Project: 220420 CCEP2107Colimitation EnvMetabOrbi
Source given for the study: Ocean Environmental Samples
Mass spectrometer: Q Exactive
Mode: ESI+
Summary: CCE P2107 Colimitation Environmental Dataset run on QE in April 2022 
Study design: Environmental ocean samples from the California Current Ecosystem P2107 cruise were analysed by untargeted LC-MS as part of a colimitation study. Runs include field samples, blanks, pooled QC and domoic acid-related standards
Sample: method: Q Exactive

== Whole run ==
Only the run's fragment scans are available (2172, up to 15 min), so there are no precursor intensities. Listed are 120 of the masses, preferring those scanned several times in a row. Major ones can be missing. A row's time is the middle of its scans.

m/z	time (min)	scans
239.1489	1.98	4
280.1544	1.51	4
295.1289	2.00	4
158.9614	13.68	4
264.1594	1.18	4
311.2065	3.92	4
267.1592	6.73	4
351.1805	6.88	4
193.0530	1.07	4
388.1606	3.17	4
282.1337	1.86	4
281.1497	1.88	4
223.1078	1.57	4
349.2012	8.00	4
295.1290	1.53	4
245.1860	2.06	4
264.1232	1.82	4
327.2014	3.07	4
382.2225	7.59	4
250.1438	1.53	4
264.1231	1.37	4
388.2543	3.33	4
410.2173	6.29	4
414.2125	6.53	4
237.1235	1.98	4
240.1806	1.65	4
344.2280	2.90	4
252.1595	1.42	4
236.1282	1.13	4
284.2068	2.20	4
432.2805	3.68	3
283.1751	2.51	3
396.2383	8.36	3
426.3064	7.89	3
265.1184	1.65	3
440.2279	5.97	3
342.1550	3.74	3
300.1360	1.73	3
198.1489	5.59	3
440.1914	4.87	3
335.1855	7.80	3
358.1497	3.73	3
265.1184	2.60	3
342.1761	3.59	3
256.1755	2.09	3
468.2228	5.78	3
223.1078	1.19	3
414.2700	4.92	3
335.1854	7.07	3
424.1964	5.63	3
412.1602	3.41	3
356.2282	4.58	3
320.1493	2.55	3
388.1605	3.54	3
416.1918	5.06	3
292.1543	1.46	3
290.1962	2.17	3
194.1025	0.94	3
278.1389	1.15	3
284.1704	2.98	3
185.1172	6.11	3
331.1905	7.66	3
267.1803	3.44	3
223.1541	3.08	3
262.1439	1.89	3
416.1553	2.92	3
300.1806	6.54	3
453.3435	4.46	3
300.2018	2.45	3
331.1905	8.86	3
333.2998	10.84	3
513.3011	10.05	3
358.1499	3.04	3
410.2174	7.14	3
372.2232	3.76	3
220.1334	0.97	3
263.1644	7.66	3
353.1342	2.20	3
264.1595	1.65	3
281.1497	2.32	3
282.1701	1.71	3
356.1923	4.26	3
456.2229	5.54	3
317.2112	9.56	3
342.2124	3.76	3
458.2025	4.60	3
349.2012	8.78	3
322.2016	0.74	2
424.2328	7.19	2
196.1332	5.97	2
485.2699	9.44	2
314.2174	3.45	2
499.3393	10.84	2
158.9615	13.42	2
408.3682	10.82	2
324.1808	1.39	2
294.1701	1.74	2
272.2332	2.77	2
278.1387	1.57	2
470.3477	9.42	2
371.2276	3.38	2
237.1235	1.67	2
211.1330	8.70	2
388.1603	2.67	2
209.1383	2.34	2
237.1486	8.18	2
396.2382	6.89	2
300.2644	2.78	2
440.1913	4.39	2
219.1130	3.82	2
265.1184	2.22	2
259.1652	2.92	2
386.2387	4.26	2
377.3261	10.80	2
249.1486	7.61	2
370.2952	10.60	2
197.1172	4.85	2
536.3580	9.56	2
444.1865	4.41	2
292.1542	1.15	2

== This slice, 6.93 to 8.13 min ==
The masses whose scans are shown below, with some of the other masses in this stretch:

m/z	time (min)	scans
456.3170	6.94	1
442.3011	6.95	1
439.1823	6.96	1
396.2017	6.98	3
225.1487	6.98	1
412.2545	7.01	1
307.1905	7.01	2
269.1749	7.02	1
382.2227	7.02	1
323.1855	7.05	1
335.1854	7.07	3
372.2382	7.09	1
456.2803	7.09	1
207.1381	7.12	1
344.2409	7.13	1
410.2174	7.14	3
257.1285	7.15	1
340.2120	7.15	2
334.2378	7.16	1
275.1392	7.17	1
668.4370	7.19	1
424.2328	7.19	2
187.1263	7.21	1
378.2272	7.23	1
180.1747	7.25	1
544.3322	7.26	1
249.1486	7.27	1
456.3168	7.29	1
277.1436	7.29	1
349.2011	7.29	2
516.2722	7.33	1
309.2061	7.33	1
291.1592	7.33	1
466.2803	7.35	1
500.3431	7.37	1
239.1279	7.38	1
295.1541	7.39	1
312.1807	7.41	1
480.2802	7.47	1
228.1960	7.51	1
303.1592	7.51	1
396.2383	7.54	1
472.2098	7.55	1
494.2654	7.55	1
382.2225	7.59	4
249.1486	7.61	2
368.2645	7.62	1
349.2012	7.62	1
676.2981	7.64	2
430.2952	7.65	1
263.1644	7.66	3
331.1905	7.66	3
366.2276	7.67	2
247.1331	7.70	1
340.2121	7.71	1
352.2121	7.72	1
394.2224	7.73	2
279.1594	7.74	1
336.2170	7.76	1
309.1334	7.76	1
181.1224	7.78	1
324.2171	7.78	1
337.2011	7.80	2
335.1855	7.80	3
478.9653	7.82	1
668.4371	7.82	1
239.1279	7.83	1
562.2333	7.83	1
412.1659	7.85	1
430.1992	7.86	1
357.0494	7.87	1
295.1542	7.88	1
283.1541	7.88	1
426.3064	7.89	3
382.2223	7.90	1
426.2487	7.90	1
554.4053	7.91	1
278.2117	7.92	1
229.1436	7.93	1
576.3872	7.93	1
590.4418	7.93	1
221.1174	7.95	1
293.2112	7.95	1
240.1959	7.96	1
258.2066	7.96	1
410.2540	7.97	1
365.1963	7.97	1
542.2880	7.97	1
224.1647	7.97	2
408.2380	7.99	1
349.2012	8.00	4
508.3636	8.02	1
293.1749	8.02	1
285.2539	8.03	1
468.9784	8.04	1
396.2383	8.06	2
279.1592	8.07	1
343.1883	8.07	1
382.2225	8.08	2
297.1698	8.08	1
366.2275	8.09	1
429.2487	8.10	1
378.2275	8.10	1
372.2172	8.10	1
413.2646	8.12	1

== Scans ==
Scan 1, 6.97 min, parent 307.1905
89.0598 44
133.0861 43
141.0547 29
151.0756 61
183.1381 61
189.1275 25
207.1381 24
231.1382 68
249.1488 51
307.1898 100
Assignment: Composition C18H27O4+; not identified further.
Peaks: m/z 141.0547 C7H9O3+; m/z 151.0756 C9H11O2+; m/z 183.1381 C11H19O2+; m/z 189.1275 C13H17O+; m/z 207.1381 C13H19O2+; m/z 231.1382 C15H19O2+; m/z 249.1488 C15H21O3+; m/z 307.1898 precursor

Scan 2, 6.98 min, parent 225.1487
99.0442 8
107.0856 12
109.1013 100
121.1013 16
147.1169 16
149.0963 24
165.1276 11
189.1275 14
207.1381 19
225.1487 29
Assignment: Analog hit: 7-methylidene-10-oxo-4-propan-2-ylundec-5-enoic acid | C=C(C=CC(CCC(=O)O)C(C)C)CCC(C)=O | [M+H]+ | delta -28.0313 | -C2H4. So [M+H]+ of C13H20O3. The scaffold is a hypothesis.
Peaks: m/z 99.0442 C5H7O2+; m/z 107.0856 C8H11+; m/z 109.1013 C8H13+; m/z 147.1169 C11H15+; m/z 149.0963 C10H13O+; m/z 165.1276 C11H17O+; m/z 189.1275 C13H17O+; m/z 207.1381 C13H19O2+; m/z 225.1487 precursor

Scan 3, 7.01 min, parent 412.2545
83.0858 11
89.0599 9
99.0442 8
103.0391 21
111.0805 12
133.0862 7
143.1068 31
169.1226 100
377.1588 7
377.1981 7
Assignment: Likely formula C18H34O9 ([M+NH4]+, ion C18H38NO9+).
Peaks: m/z 83.0858 C6H11+; m/z 89.0599 C4H9O2+; m/z 99.0442 C5H7O2+; m/z 103.0391 C4H7O3+; m/z 111.0805 C7H11O+; m/z 133.0862 C6H13O3+; m/z 143.1068 C8H15O2+; m/z 169.1226 C10H17O2+

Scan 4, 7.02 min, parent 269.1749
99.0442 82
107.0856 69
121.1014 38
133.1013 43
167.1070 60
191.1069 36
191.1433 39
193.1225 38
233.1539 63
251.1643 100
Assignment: Likely formula C15H24O4 ([M+H]+, ion C15H25O4+).
Peaks: m/z 99.0442 C5H7O2+; m/z 107.0856 C8H11+; m/z 133.1013 C10H13+; m/z 167.1070 C10H15O2+; m/z 191.1069 C12H15O2+; m/z 191.1433 C13H19O+; m/z 193.1225 C12H17O2+; m/z 233.1539 C15H21O2+; m/z 251.1643 C15H23O3+

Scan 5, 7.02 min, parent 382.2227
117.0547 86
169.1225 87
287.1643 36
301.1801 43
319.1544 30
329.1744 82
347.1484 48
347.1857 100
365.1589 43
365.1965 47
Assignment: Likely formula C20H28O6 ([M+NH4]+, ion C20H32NO6+).
Peaks: m/z 117.0547 C5H9O3+; m/z 169.1225 C10H17O2+; m/z 287.1643 C18H23O3+; m/z 301.1801 C19H25O3+; m/z 319.1544 C18H23O5+; m/z 329.1744 C20H25O4+; m/z 347.1857 C20H27O5+; m/z 365.1965 C20H29O6+

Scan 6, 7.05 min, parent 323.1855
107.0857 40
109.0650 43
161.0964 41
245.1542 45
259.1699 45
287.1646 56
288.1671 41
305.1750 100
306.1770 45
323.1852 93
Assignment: Composition C18H27O5+; not identified further.
Peaks: m/z 107.0857 C8H11+; m/z 109.0650 C7H9O+; m/z 161.0964 C11H13O+; m/z 245.1542 C16H21O2+; m/z 259.1699 C17H23O2+; m/z 287.1646 C18H23O3+; m/z 305.1750 C18H25O4+; m/z 323.1852 precursor

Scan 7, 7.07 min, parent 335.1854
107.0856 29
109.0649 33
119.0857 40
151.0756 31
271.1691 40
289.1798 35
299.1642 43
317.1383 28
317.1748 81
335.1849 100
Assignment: Composition C19H27O5+; not identified further.
Peaks: m/z 107.0856 C8H11+; m/z 109.0649 C7H9O+; m/z 119.0857 C9H11+; m/z 151.0756 C9H11O2+; m/z 271.1691 C18H23O2+; m/z 289.1798 C18H25O3+; m/z 299.1642 C19H23O3+; m/z 317.1748 C19H25O4+; m/z 335.1849 precursor

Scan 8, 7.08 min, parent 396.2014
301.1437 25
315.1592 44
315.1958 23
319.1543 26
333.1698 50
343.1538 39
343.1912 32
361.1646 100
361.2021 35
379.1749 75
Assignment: Likely formula C20H26O7 ([M+NH4]+, ion C20H30NO7+).
Peaks: m/z 301.1437 C18H21O4+; m/z 315.1592 C19H23O4+; m/z 319.1543 C18H23O5+; m/z 333.1698 C19H25O5+; m/z 343.1538 C20H23O5+; m/z 361.1646 C20H25O6+; m/z 379.1749 C20H27O7+

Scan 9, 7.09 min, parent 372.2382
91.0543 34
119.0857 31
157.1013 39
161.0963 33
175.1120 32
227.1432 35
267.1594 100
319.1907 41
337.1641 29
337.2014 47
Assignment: Likely formula C19H30O6 ([M+NH4]+, ion C19H34NO6+).
Peaks: m/z 91.0543 C7H7+; m/z 119.0857 C9H11+; m/z 157.1013 C12H13+; m/z 161.0963 C11H13O+; m/z 175.1120 C12H15O+; m/z 227.1432 C16H19O+; m/z 267.1594 C15H23O4+; m/z 319.1907 C19H27O4+; m/z 337.2014 C19H29O5+

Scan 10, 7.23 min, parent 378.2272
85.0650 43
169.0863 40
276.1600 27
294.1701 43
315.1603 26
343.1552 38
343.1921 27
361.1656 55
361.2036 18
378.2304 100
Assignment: Small ions: 169.0863 C9H13O3+, 85.0650 C5H9O+. No confident formula. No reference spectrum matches.

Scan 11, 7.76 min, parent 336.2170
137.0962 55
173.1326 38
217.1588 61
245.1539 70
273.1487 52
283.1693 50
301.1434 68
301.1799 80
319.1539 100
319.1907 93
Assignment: Likely formula C19H26O4 ([M+NH4]+, ion C19H30NO4+).
Peaks: m/z 137.0962 C9H13O+; m/z 173.1326 C13H17+; m/z 217.1588 C15H21O+; m/z 245.1539 C16H21O2+; m/z 273.1487 C17H21O3+; m/z 283.1693 C19H23O2+; m/z 301.1799 C19H25O3+; m/z 319.1907 C19H27O4+

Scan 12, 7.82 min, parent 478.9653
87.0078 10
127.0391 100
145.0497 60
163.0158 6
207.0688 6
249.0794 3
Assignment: Small ions: 145.0497 C6H9O4+, 127.0391 C6H7O3+, 87.0078 C3H3O3+. No confident formula. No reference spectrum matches.

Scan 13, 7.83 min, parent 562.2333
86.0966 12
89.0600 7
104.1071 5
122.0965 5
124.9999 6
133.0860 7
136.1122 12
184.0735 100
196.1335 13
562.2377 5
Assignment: Small ions: 136.1122 C9H14N+, 133.0860 C6H13O3+, 122.0965 C8H12N+, 104.1071 C5H14NO+, 89.0600 C4H9O2+, 86.0966 C5H12N+. No confident formula. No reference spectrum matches.

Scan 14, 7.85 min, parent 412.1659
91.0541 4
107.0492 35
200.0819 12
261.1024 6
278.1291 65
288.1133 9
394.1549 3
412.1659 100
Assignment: [M+H]+ of Coelenteramide (C25H21N3O3); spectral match. O=C(Cc1ccc(O)cc1)Nc1ncc(-c2ccc(O)cc2)nc1Cc1ccccc1 Stereochemistry is not determined.
Peaks: m/z 91.0541 C7H7+ benzyl/tropylium; m/z 107.0492 C7H7O+ hydroxybenzyl; m/z 200.0819 C11H10N3O+; m/z 261.1024 C17H13N2O+ (*c1ncc(-c2ccc(O)cc2)nc1Cc1ccccc1); m/z 278.1291 C17H16N3O+ (*Nc1ncc(-c2ccc(O)cc2)nc1Cc1ccccc1); m/z 288.1133 C18H14N3O+; m/z 394.1549 C25H20N3O2+; m/z 412.1659 precursor

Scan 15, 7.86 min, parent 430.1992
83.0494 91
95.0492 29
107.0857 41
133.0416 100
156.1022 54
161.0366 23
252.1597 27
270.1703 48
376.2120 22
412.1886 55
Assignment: Precursor loses H2O to 412.1886. Formula candidates: C20H33NO7P+ 0.87. The first would be C20H32NO7P as [M+H]+. If C20H33NO7P+: assigned ions: 412.1886 C20H31NO6P+, 270.1703 C14H24NO4+, 252.1597 C14H22NO3+, 161.0366 C6H10O3P+, 156.1022 C8H14NO2+, 107.0857 C8H11+, 95.0492 C6H7O+, 83.0494 C5H7O+. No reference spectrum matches.

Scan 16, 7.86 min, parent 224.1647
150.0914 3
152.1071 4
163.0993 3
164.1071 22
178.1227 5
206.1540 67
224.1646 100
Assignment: Likely formula C13H21NO2 ([M+H]+, ion C13H22NO2+).
Peaks: m/z 150.0914 C9H12NO+; m/z 152.1071 C9H14NO+; m/z 164.1071 C10H14NO+; m/z 178.1227 C11H16NO+; m/z 206.1540 C13H20NO+; m/z 224.1646 precursor

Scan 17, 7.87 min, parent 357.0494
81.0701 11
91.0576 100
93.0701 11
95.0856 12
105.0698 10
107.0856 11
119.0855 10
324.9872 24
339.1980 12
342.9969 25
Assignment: Small ions: 119.0855 C9H11+, 107.0856 C8H11+, 105.0698 C8H9+, 95.0856 C7H11+, 93.0701 C7H9+, 81.0701 C6H9+. Formula candidates: C15H18ClN2O2S2+ 0.11. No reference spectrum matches.

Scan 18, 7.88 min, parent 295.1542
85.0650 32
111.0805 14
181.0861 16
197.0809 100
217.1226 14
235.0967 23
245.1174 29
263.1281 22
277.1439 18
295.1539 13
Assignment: Likely formula C16H22O5 ([M+H]+, ion C16H23O5+).
Peaks: m/z 85.0650 C5H9O+; m/z 111.0805 C7H11O+; m/z 181.0861 C10H13O3+; m/z 197.0809 C10H13O4+; m/z 217.1226 C14H17O2+; m/z 235.0967 C13H15O4+; m/z 245.1174 C15H17O3+; m/z 263.1281 C15H19O4+; m/z 277.1439 C16H21O4+; m/z 295.1539 precursor
Possible structures for C16H22O5 [M+H]+ (probability): COC1=C(OC)C(=O)C(CC=C(C)CCCO)=C(C)C1=O (0.25); something else (0.75)

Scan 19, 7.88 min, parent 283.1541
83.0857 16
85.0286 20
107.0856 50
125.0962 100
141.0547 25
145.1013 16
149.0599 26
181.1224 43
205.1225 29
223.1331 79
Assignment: Composition C15H23O5+; not identified further.
Peaks: m/z 83.0857 C6H11+; m/z 85.0286 C4H5O2+; m/z 107.0856 C8H11+; m/z 125.0962 C8H13O+; m/z 141.0547 C7H9O3+; m/z 145.1013 C11H13+; m/z 149.0599 C9H9O2+; m/z 181.1224 C11H17O2+; m/z 205.1225 C13H17O2+; m/z 223.1331 C13H19O3+

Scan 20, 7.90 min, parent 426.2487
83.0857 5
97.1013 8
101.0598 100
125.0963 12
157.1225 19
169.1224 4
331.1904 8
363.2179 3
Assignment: Likely formula C22H32O7 ([M+NH4]+, ion C22H36NO7+).
Peaks: m/z 83.0857 C6H11+; m/z 97.1013 C7H13+; m/z 101.0598 C5H9O2+; m/z 125.0963 C8H13O+; m/z 157.1225 C9H17O2+; m/z 169.1224 C10H17O2+; m/z 331.1904 C20H27O4+
Possible structures for C22H32O7 [M+NH4]+ (probability): COC(=O)CCCC(=O)OC1CC2C=CCCCC(C)OC(=O)C=CC(O)C2C1 (0.20); COC(=O)CCCC(=O)OC1C=CC(=O)OC(C)CCCC=CC2CC(O)CC21 (0.12); something else (0.68)

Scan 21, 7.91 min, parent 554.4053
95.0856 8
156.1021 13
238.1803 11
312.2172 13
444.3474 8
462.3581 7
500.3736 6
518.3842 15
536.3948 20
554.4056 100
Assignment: Likely formula C31H55NO7 ([M+H]+, ion C31H56NO7+).
Peaks: m/z 95.0856 C7H11+; m/z 156.1021 C8H14NO2+; m/z 238.1803 C14H24NO2+; m/z 312.2172 C17H30NO4+; m/z 444.3474 C28H46NO3+; m/z 462.3581 C28H48NO4+; m/z 500.3736 C31H50NO4+; m/z 518.3842 C31H52NO5+; m/z 536.3948 C31H54NO6+; m/z 554.4056 precursor

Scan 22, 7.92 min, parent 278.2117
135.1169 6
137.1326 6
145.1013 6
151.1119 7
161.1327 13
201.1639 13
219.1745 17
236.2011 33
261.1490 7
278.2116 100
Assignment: Likely formula C17H27NO2 ([M+H]+, ion C17H28NO2+).
Peaks: m/z 135.1169 C10H15+; m/z 137.1326 C10H17+; m/z 145.1013 C11H13+; m/z 151.1119 C10H15O+; m/z 161.1327 C12H17+; m/z 201.1639 C15H21+; m/z 219.1745 C15H23O+; m/z 236.2011 C15H26NO+; m/z 278.2116 precursor

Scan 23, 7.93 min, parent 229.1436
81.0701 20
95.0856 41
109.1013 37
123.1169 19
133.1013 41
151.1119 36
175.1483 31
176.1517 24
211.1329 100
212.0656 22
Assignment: Likely formula C12H20O4 ([M+H]+, ion C12H21O4+).
Peaks: m/z 81.0701 C6H9+; m/z 95.0856 C7H11+; m/z 109.1013 C8H13+; m/z 123.1169 C9H15+; m/z 133.1013 C10H13+; m/z 151.1119 C10H15O+; m/z 211.1329 C12H19O3+

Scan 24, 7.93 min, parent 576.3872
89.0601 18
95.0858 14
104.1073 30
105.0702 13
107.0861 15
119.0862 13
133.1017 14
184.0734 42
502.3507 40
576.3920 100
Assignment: Appears at about the same time as scan 21, and together they fit one molecule, C31H55NO7, as [M+H]+ there and [M+Na]+ here. Without that clue: Small ions: 133.1017 C10H13+, 105.0702 C8H9+, 104.1073 C5H14NO+, 95.0858 C7H11+, 89.0601 C4H9O2+. Possible markers: 104.1073 (choline), 89.0601 (polyethylene glycol unit). No confident formula. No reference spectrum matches.

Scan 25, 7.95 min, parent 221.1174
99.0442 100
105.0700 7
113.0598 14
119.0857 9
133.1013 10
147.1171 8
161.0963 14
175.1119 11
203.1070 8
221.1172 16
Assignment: Composition C13H17O3+; not identified further.
Peaks: m/z 99.0442 C5H7O2+; m/z 105.0700 C8H9+; m/z 113.0598 C6H9O2+; m/z 119.0857 C9H11+; m/z 133.1013 C10H13+; m/z 147.1171 C11H15+; m/z 161.0963 C11H13O+; m/z 175.1119 C12H15O+; m/z 203.1070 C13H15O2+; m/z 221.1172 precursor

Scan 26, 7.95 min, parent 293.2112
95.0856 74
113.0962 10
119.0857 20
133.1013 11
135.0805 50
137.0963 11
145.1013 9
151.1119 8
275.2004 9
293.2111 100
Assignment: Composition C18H29O3+; not identified further.
Peaks: m/z 95.0856 C7H11+; m/z 113.0962 C7H13O+; m/z 119.0857 C9H11+; m/z 133.1013 C10H13+; m/z 135.0805 C9H11O+; m/z 137.0963 C9H13O+; m/z 145.1013 C11H13+; m/z 151.1119 C10H15O+; m/z 275.2004 C18H27O2+; m/z 293.2111 precursor

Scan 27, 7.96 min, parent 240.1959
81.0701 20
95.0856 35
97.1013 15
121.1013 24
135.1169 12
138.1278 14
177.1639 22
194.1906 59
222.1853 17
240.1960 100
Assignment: Composition C14H26NO2+; not identified further.
Peaks: m/z 81.0701 C6H9+; m/z 95.0856 C7H11+; m/z 97.1013 C7H13+; m/z 135.1169 C10H15+; m/z 138.1278 C9H16N+; m/z 177.1639 C13H21+; m/z 194.1906 C13H24N+; m/z 222.1853 C14H24NO+; m/z 240.1960 precursor

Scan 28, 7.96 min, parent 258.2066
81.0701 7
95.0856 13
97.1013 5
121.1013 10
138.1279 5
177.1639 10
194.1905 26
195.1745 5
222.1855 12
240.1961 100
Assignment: Likely formula C14H27NO3 ([M+H]+, ion C14H28NO3+). Likely class: Fatty Acyls.
Peaks: m/z 81.0701 C6H9+; m/z 95.0856 C7H11+; m/z 97.1013 C7H13+; m/z 138.1279 C9H16N+; m/z 177.1639 C13H21+; m/z 194.1905 C13H24N+; m/z 195.1745 C13H23O+; m/z 222.1855 C14H24NO+; m/z 240.1961 C14H26NO2+
Possible structures for C14H27NO3 [M+H]+ (probability): 14-amino-14-oxotetradecanoic acid, NC(=O)CCCCCCCCCCCCC(=O)O (in silico) (0.12); 14-amino-7-oxotetradecanoic acid, NCCCCCCCC(=O)CCCCCC(=O)O (0.06); something else (0.82)

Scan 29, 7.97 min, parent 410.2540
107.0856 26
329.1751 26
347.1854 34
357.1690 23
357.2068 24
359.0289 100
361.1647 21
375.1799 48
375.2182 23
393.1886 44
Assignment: Likely formula C22H32O6 ([M+NH4]+, ion C22H36NO6+).
Peaks: m/z 107.0856 C8H11+; m/z 329.1751 C20H25O4+; m/z 347.1854 C20H27O5+; m/z 357.2068 C22H29O4+

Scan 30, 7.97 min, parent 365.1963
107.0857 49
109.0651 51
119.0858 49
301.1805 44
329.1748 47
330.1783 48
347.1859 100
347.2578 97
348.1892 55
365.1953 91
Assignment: Likely formula C20H28O6 ([M+H]+, ion C20H29O6+).
Peaks: m/z 107.0857 C8H11+; m/z 109.0651 C7H9O+; m/z 119.0858 C9H11+; m/z 301.1805 C19H25O3+; m/z 329.1748 C20H25O4+; m/z 347.1859 C20H27O5+; m/z 365.1953 precursor

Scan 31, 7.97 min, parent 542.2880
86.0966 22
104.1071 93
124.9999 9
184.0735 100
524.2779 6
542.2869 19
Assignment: Formula candidates: C27H45NO8P+ 0.87. If C27H45NO8P+: fragments: 524.2779 C27H43NO7P+, 184.0735 C5H15NO4P+, 124.9999 C2H6O4P+, 104.1071 C5H14NO+, 86.0966 C5H12N+. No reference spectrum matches.

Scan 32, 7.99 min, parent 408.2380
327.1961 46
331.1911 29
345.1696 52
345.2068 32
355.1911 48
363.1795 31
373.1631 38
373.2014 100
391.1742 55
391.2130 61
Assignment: Likely formula C22H30O6 ([M+NH4]+, ion C22H34NO6+).
Peaks: m/z 327.1961 C21H27O3+; m/z 331.1911 C20H27O4+; m/z 345.1696 C20H25O5+; m/z 345.2068 C21H29O4+; m/z 355.1911 C22H27O4+; m/z 363.1795 C20H27O6+; m/z 373.2014 C22H29O5+; m/z 391.2130 C22H31O6+

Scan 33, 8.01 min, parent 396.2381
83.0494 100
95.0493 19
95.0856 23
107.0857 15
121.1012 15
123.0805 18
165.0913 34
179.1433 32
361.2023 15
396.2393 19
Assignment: Composition C21H34NO6+; not identified further.
Peaks: m/z 83.0494 C5H7O+; m/z 95.0493 C6H7O+; m/z 95.0856 C7H11+; m/z 107.0857 C8H11+; m/z 123.0805 C8H11O+; m/z 165.0913 C10H13O2+; m/z 179.1433 C12H19O+; m/z 396.2393 precursor

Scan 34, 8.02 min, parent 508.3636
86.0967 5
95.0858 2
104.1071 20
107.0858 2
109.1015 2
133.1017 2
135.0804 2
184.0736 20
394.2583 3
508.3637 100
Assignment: Small ions: 135.0804 C9H11O+, 133.1017 C10H13+, 109.1015 C8H13+, 107.0858 C8H11+, 104.1071 C5H14NO+, 95.0858 C7H11+, 86.0967 C5H12N+. Possible markers: 104.1071 (choline). No confident formula. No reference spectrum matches.

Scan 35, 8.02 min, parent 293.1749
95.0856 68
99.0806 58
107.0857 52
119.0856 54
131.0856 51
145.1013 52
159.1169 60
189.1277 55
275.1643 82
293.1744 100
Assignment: Composition C17H25O4+; not identified further.
Peaks: m/z 95.0856 C7H11+; m/z 99.0806 C6H11O+; m/z 107.0857 C8H11+; m/z 119.0856 C9H11+; m/z 131.0856 C10H11+; m/z 145.1013 C11H13+; m/z 159.1169 C12H15+; m/z 189.1277 C13H17O+; m/z 275.1643 C17H23O3+; m/z 293.1744 precursor

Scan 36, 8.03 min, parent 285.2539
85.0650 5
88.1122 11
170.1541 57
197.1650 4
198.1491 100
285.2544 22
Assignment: [M+H]+ of C16H32N2O2; best candidate, uncertain: N,N'-dipentylhexanediamide, CCCCCNC(=O)CCCCC(=O)NCCCCC. Likely class: Fatty Acyls.
Peaks: m/z 85.0650 C5H9O+; m/z 88.1122 C5H14N+; m/z 170.1541 C10H20NO+; m/z 197.1650 C11H21N2O+; m/z 198.1491 C11H20NO2+; m/z 285.2544 precursor
Possible structures for C16H32N2O2 [M+H]+ (probability): N,N'-dipentylhexanediamide, CCCCCNC(=O)CCCCC(=O)NCCCCC (0.58); N,N'-bis(3-methylbutyl)hexanediamide, CC(C)CCNC(=O)CCCCC(=O)NCCC(C)C (0.06); something else (0.36)

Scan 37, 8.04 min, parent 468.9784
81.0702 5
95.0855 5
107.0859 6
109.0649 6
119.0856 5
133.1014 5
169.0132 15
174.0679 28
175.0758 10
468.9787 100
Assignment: Small ions: 133.1014 C10H13+, 119.0856 C9H11+, 109.0649 C7H9O+, 107.0859 C8H11+, 95.0855 C7H11+, 81.0702 C6H9+. No confident formula. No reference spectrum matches.

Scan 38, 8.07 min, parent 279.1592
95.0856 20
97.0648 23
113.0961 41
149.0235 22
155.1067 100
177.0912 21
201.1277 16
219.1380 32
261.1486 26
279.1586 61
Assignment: Likely formula C16H22O4 ([M+H]+, ion C16H23O4+).
Peaks: m/z 95.0856 C7H11+; m/z 97.0648 C6H9O+; m/z 113.0961 C7H13O+; m/z 149.0235 C8H5O3+; m/z 155.1067 C9H15O2+; m/z 177.0912 C11H13O2+; m/z 201.1277 C14H17O+; m/z 219.1380 C14H19O2+; m/z 261.1486 C16H21O3+; m/z 279.1586 precursor

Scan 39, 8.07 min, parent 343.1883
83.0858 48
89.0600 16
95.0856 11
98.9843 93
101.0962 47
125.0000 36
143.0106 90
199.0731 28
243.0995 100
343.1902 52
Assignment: [M+H]+ of C14H31O7P; best candidate, uncertain: bis(2-butoxyethyl) 2-hydroxyethyl phosphate, CCCCOCCOP(=O)(OCCO)OCCOCCCC. Likely class: Organic phosphoric acids and derivatives.
Peaks: m/z 83.0858 C6H11+; m/z 89.0600 C4H9O2+; m/z 95.0856 C7H11+; m/z 98.9843 H4O4P+; m/z 101.0962 C6H13O+; m/z 125.0000 C2H6O4P+; m/z 143.0106 C2H8O5P+; m/z 199.0731 C6H16O5P+; m/z 243.0995 C8H20O6P+; m/z 343.1902 precursor
Possible structures for C14H31O7P [M+H]+ (probability): bis(2-butoxyethyl) 2-hydroxyethyl phosphate, CCCCOCCOP(=O)(OCCO)OCCOCCCC (0.60); CCCCOCCOCCOP(=O)(O)OCCOCCCC (in silico) (0.05); something else (0.35)

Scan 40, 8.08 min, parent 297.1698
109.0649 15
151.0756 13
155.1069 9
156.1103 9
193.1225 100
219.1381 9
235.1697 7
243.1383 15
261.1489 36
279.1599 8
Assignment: Composition C16H25O5+; not identified further.
Peaks: m/z 109.0649 C7H9O+; m/z 151.0756 C9H11O2+; m/z 155.1069 C9H15O2+; m/z 193.1225 C12H17O2+; m/z 219.1381 C14H19O2+; m/z 235.1697 C15H23O2+; m/z 243.1383 C16H19O2+; m/z 261.1489 C16H21O3+; m/z 279.1599 C16H23O4+

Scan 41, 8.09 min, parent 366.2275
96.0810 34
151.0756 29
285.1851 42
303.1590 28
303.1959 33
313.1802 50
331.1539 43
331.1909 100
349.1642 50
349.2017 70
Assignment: Composition C20H32NO5+; not identified further.
Peaks: m/z 151.0756 C9H11O2+; m/z 285.1851 C19H25O2+; m/z 303.1590 C18H23O4+; m/z 303.1959 C19H27O3+; m/z 313.1802 C20H25O3+; m/z 331.1909 C20H27O4+; m/z 349.2017 C20H29O5+

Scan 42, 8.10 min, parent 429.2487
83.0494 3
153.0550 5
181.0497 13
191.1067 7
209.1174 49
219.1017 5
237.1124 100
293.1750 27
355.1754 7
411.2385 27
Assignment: Composition C22H37O8+; not identified further.
Peaks: m/z 153.0550 C8H9O3+; m/z 181.0497 C9H9O4+; m/z 191.1067 C12H15O2+; m/z 209.1174 C12H17O3+; m/z 219.1017 C13H15O3+; m/z 237.1124 C13H17O4+; m/z 293.1750 C17H25O4+; m/z 355.1754 C18H27O7+; m/z 411.2385 C22H35O7+

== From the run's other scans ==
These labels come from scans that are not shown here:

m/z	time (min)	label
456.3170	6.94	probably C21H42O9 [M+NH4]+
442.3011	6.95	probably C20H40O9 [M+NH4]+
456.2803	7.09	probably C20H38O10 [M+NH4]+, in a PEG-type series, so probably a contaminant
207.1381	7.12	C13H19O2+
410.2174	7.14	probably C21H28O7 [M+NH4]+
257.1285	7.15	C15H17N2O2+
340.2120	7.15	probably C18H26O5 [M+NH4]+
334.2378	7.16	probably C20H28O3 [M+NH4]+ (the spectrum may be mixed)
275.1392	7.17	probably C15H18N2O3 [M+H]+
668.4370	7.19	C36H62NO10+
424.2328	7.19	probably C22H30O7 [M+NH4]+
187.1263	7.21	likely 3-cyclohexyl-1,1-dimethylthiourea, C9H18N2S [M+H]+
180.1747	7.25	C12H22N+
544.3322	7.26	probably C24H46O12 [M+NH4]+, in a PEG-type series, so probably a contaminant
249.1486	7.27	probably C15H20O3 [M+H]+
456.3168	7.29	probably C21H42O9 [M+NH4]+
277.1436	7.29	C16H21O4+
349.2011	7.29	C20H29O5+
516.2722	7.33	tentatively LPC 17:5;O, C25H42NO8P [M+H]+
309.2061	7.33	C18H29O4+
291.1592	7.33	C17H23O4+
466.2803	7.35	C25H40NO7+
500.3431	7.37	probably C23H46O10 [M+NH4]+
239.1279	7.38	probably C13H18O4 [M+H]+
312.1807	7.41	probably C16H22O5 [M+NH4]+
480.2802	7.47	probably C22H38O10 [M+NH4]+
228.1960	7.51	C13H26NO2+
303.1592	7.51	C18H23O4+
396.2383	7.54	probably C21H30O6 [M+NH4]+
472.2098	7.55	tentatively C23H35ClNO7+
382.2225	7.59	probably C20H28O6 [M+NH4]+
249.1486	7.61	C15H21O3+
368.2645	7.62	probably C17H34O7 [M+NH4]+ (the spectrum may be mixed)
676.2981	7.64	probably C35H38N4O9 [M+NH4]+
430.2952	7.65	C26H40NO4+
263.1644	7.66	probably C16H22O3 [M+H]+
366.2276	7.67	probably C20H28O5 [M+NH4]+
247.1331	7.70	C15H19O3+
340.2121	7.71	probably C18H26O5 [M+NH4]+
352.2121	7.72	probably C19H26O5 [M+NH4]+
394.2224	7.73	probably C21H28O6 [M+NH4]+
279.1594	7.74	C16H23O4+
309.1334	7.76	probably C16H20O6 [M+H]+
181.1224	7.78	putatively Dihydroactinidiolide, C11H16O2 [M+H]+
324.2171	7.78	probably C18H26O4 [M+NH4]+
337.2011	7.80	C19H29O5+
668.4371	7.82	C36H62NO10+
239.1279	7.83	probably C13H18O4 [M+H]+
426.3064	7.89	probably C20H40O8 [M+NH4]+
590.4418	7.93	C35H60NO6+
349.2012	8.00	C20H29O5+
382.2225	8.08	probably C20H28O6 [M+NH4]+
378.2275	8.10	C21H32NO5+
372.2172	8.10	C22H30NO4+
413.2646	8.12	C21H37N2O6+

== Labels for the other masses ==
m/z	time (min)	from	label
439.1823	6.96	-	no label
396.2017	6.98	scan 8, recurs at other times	probably C20H26O7 [M+NH4]+ (perhaps background, or a peak's tail)
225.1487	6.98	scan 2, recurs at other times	probably C13H20O3 [M+H]+ (perhaps background, or a peak's tail)
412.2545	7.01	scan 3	probably C18H34O9 [M+NH4]+, in a PEG-type series, so probably a contaminant
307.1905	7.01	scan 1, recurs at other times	C18H27O4+ (perhaps background, or a peak's tail)
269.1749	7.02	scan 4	probably C15H24O4 [M+H]+
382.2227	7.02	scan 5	probably C20H28O6 [M+NH4]+
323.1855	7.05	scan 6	C18H27O5+
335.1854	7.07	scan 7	C19H27O5+
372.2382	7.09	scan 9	probably C19H30O6 [M+NH4]+
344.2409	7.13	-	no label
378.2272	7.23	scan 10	no label
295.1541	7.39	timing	probably [M+H]+ of the molecule that gives 312.1807 (C16H22O5)
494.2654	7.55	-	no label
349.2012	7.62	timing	probably [M+H]+ of the molecule that gives 366.2276 (C20H28O5)
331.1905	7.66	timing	probably [M+H-H2O]+ of the molecule that gives 366.2276 (C20H28O5)
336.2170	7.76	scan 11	probably C19H26O4 [M+NH4]+
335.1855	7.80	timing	probably [M+H]+ of the molecule that gives 352.2121 (C19H26O5)
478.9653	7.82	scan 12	no label
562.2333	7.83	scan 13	no label
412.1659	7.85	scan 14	putatively Coelenteramide, C25H21N3O3 [M+H]+
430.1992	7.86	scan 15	no label
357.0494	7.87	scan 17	no label
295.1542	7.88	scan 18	probably C16H22O5 [M+H]+
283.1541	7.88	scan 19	C15H23O5+
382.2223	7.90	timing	probably [M+NH4]+ of the molecule that gives 365.1963 (C20H28O6)
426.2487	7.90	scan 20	probably C22H32O7 [M+NH4]+
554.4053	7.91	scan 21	probably C31H55NO7 [M+H]+
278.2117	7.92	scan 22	probably C17H27NO2 [M+H]+
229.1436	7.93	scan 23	probably C12H20O4 [M+H]+
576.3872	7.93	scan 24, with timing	probably [M+Na]+ of the molecule that gives 554.4053 (C31H55NO7)
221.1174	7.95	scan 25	C13H17O3+
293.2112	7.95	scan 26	C18H29O3+
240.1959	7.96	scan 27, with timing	probably [M+H-H2O]+ of the molecule that gives 258.2066 (C14H27NO3)
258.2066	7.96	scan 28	probably C14H27NO3 [M+H]+
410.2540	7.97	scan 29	probably C22H32O6 [M+NH4]+
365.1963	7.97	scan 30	probably C20H28O6 [M+H]+
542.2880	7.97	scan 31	no label
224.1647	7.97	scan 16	probably C13H21NO2 [M+H]+
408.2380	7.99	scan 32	probably C22H30O6 [M+NH4]+
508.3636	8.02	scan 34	no label
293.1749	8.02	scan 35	C17H25O4+
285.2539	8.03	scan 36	tentatively N,N'-dipentylhexanediamide, C16H32N2O2 [M+H]+, usually a lab contaminant
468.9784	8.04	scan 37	no label
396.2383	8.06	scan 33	C21H34NO6+
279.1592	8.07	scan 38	probably C16H22O4 [M+H]+
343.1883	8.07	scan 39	tentatively bis(2-butoxyethyl) 2-hydroxyethyl phosphate, C14H31O7P [M+H]+, usually a lab contaminant
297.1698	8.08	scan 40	C16H25O5+
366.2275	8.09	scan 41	C20H32NO5+
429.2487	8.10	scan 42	C22H37O8+

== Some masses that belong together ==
- At 7.41 min, 2 masses probably come from one molecule, C16H22O5: 312.1807 [M+NH4]+ and 295.1541 [M+H]+.
- At 7.67 min, 3 masses probably come from one molecule, C20H28O5: 366.2276 [M+NH4]+, 349.2012 [M+H]+ and 331.1905 [M+H-H2O]+.
- At 7.72 min, 2 masses probably come from one molecule, C19H26O5: 352.2121 [M+NH4]+ and 335.1855 [M+H]+.
- At 7.91 min, 2 masses probably come from one molecule, C31H55NO7: 554.4053 [M+H]+ and 576.3872 [M+Na]+.
- At 7.96 min, 2 masses probably come from one molecule, C14H27NO3: 258.2066 [M+H]+ and 240.1959 [M+H-H2O]+.
- At 7.97 min, 2 masses probably come from one molecule, C20H28O6: 365.1963 [M+H]+ and 382.2223 [M+NH4]+.